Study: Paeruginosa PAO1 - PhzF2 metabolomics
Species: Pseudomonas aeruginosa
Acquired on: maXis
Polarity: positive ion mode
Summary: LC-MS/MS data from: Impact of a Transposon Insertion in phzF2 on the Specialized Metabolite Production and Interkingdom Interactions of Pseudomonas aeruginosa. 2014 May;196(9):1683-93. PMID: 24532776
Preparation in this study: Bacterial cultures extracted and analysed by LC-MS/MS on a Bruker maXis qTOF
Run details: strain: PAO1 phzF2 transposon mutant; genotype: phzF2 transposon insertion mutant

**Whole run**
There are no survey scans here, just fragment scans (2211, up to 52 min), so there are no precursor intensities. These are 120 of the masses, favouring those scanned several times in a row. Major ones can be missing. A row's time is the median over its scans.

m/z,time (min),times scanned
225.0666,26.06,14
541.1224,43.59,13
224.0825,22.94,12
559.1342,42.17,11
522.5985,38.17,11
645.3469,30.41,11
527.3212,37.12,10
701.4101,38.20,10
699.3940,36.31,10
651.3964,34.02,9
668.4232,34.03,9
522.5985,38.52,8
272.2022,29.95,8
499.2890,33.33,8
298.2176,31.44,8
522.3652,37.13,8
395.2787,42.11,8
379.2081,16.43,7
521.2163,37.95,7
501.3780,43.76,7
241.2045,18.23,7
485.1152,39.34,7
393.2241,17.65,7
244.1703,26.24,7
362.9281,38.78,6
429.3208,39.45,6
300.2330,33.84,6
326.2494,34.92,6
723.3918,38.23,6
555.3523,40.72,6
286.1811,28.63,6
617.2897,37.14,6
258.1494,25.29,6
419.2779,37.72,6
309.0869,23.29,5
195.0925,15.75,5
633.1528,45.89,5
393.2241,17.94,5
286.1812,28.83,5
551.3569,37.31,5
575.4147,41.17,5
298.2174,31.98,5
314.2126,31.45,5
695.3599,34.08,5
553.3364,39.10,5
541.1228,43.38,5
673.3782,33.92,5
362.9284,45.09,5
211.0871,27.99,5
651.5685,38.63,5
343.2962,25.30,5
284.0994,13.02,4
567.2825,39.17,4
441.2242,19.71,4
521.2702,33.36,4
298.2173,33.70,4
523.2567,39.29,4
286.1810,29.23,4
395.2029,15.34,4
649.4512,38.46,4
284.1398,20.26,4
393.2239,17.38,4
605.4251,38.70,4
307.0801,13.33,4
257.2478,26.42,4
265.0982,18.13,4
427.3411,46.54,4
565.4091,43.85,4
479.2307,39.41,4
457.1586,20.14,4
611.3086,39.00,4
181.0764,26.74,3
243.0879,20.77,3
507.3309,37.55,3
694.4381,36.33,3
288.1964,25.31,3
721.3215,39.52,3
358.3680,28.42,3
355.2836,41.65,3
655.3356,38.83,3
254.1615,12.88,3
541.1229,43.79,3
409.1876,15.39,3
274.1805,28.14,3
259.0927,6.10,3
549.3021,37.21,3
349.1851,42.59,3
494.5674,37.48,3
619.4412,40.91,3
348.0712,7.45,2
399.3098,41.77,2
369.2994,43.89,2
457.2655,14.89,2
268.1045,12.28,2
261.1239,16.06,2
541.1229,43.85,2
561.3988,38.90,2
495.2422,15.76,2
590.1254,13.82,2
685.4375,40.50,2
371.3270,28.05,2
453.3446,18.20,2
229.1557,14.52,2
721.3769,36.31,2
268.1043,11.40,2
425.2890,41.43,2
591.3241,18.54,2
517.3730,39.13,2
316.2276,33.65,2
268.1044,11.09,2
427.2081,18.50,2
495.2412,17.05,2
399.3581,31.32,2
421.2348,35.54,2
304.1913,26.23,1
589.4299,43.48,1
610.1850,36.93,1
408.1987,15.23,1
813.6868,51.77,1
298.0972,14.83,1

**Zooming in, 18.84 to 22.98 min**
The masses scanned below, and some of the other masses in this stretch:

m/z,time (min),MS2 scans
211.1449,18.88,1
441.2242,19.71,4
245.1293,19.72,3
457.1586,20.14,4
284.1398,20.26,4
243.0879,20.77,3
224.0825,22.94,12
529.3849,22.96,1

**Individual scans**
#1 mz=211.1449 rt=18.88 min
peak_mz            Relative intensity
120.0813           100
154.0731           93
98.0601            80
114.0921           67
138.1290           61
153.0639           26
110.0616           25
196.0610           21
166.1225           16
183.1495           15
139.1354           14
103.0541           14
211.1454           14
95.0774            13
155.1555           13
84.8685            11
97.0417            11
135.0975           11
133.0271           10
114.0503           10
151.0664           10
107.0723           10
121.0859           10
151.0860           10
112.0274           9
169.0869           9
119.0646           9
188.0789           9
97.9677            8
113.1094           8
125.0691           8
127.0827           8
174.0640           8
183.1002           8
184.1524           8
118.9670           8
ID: Mass differences fit CO to 183.1495, CH3NO to 166.1225, C3H9NO2 to 120.0813. Tentatively Cyclo(proline-leucine), CC(C)CC1NC(=O)C2CCCN2C1=O or a related isomer (C11H18N2O2, [M+H]+). Confidence 0.58.

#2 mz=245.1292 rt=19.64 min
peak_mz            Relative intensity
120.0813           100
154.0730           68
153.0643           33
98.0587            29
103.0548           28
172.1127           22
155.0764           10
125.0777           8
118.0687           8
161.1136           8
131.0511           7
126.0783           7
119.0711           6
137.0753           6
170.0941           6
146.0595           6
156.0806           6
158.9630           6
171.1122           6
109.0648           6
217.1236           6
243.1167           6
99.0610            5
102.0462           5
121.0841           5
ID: Likely cyclo(L-Phe-D-Pro), O=C1NC(Cc2ccccc2)C(=O)N2CCCC12 or a close isomer (C14H16N2O2, [M+H]+). Confidence 0.75. Class: Carboxylic acids and derivatives. This scan alone may not settle the call.

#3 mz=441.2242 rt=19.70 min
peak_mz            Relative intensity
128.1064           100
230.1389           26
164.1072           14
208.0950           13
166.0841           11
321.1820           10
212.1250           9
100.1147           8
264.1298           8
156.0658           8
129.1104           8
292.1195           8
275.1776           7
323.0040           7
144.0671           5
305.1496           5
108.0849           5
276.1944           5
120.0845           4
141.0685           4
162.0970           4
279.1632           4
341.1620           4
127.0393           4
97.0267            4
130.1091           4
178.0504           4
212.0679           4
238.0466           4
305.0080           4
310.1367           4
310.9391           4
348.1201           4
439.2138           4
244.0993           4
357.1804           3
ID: Small ions: 164.1072 C10H14NO+, 156.0658 C7H10NO3+. No formula scored well. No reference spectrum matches.

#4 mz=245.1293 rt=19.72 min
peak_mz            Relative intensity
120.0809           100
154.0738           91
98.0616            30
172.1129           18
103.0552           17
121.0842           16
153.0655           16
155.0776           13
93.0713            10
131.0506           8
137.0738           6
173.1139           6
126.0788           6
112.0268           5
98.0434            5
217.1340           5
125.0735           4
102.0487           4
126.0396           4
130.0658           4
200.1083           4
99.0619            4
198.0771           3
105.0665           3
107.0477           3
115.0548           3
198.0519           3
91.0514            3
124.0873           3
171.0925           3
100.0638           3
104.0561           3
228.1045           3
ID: Likely cyclo(L-Phe-D-Pro), O=C1NC(Cc2ccccc2)C(=O)N2CCCC12 or a close isomer (C14H16N2O2, [M+H]+). This scan alone may not settle the call. Confidence 0.75.

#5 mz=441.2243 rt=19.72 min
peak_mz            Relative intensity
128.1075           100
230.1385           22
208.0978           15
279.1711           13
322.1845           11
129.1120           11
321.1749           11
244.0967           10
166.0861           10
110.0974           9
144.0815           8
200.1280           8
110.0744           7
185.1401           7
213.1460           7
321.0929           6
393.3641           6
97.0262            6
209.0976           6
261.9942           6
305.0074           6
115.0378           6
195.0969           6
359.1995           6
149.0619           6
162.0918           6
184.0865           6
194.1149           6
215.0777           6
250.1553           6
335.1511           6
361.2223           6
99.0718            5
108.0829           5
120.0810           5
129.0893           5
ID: Mass differences fit C6H10O5 to 279.1711. Small ions: 144.0815 C10H10N+, 128.1075 C7H14NO+, 120.0810 C8H10N+. No formula scored well. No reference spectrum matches.

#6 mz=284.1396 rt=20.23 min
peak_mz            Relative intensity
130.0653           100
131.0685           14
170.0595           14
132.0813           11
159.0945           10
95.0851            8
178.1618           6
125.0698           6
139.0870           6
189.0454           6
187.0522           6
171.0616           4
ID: Fragment formulas: 170.0595 C11H8NO+, 132.0813 C9H10N+, 130.0653 C9H8N+. C16H17N3O2, seen as [M+H]+. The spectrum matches cyclo(L-Trp-L-Pro), O=C1NC(Cc2c[nH]c3ccccc23)C(=O)N2CCCC12 (MSI level 2).

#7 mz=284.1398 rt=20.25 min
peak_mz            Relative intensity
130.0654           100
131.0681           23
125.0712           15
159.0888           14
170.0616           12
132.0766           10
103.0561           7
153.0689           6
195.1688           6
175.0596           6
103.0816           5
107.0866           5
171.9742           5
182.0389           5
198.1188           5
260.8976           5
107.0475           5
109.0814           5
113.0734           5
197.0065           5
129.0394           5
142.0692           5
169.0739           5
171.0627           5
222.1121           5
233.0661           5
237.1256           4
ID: cyclo(L-Trp-L-Pro), O=C1NC(Cc2c[nH]c3ccccc23)C(=O)N2CCCC12 or a close isomer (C16H17N3O2, [M+H]+). This scan alone may not settle the call. Confidence 0.92.

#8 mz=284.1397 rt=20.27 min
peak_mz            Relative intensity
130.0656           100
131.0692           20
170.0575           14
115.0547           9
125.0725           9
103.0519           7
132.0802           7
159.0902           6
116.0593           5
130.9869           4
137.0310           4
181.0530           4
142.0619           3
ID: Assigned product ions: 142.0619 C5H8N3O2+, 132.0802 C9H10N+, 130.0656 C9H8N+. [M+H]+ of cyclo(L-Trp-L-Pro) (C16H17N3O2); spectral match. N12CCCC1C(=O)NC(Cc1c[nH]c3ccccc13)C2=O

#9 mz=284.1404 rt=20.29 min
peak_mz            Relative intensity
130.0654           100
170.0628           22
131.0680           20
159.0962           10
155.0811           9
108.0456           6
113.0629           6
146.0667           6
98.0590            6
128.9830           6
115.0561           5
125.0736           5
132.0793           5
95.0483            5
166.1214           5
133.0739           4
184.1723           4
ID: cyclo(L-Trp-L-Pro), O=C1NC(Cc2c[nH]c3ccccc23)C(=O)N2CCCC12 or a close isomer (C16H17N3O2, [M+H]+). Confidence 0.91. Class: Carboxylic acids and derivatives. This scan alone may not settle the call.

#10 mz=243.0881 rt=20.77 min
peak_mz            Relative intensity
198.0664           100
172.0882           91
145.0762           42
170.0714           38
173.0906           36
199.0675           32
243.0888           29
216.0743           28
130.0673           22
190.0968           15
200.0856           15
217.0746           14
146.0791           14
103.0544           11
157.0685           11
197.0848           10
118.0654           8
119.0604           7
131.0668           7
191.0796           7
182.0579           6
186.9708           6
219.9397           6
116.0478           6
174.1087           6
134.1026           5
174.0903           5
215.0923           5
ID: Fragments: 198.0664 C11H8N3O+, 170.0714 C10H8N3+, 145.0762 C9H9N2+. [M+H]+ of lumichrome (C12H10N4O2); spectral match. c1c(C)c(C)cc2nc3c(=O)[nH]c(=O)[nH]c3nc12

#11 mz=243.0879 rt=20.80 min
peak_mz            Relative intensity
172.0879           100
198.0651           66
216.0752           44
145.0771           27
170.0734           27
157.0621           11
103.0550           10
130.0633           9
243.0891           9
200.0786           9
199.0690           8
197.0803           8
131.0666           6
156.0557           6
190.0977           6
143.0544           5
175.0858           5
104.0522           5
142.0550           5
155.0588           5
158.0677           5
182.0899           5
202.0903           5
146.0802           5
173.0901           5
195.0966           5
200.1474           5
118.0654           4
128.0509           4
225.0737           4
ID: Mass differences fit CH3NO to 198.0651. Ion formula probably C12H11N4O2+. This scan alone may not settle the call.

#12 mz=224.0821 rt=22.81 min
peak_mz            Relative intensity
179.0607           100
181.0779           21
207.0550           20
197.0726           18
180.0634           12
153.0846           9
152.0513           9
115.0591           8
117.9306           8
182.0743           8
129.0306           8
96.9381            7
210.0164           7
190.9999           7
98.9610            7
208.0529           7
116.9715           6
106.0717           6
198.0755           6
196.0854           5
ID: Mass differences fit NH3 to 207.0550, CH3NO to 179.0607. Tentatively phenazine-1-carboxamide, NC(=O)c1cccc2nc3ccccc3nc12 (C13H9N3O, [M+H]+). This spectrum alone may not be enough to confirm it. Confidence 0.64.
Candidates for C13H9N3O [M+H]+, with the chance of each:
phenazine-1-carboxamide, NC(=O)c1cccc2nc3ccccc3nc12 0.64
other 0.36

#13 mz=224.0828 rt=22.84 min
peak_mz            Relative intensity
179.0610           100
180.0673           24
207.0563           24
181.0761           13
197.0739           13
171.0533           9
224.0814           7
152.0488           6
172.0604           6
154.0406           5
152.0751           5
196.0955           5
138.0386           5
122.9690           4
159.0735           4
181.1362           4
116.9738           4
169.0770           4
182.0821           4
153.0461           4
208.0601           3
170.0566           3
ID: Mass differences fit NH3 to 207.0563, HNCO to 181.0761, CH3NO to 179.0610. Formula candidates: C13H10N3O+, score 0.93. If right, neutral C13H9N3O, [M+H]+. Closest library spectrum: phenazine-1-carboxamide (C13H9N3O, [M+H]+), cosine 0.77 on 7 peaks; too weak to name it.

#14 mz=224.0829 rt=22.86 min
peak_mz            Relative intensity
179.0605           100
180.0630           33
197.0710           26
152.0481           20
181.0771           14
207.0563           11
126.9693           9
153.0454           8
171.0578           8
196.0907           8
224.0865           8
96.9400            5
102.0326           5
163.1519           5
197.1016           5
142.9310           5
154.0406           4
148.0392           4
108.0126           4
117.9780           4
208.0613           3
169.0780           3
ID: Mass differences fit NH3 to 207.0563, HCN to 197.0710, HNCO to 181.0771, CH3NO to 179.0605. Ion formula probably C13H10N3O+. This spectrum alone may not be enough to confirm it. Confidence 0.77.
Candidates for C13H9N3O [M+H]+, with the chance of each:
phenazine-1-carboxamide, NC(=O)c1cccc2nc3ccccc3nc12 0.32
other 0.68

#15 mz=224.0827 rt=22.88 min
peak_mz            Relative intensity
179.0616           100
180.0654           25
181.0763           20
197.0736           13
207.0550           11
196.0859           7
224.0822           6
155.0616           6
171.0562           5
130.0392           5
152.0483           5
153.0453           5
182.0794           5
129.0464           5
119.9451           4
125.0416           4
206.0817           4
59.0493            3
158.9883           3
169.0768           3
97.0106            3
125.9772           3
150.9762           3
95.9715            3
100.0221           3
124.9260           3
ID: Mass differences fit NH3 to 207.0550, HNCO to 181.0763, CH3NO to 179.0616. Ion formula probably C13H10N3O+. This spectrum alone may not be enough to confirm it.

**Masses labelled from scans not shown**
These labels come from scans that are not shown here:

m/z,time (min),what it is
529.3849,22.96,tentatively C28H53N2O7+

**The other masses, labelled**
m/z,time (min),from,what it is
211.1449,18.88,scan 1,"tentatively Cyclo(proline-leucine) or an isomer, C11H18N2O2 [M+H]+"
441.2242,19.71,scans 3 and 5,not assigned
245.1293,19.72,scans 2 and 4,"likely cyclo(L-Phe-D-Pro) or an isomer, C14H16N2O2 [M+H]+"
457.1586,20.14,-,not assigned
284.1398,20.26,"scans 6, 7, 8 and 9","putatively cyclo(L-Trp-L-Pro), C16H17N3O2 [M+H]+"
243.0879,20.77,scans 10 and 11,"putatively lumichrome, C12H10N4O2 [M+H]+"
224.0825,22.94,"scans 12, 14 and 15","tentatively phenazine-1-carboxamide, C13H9N3O [M+H]+"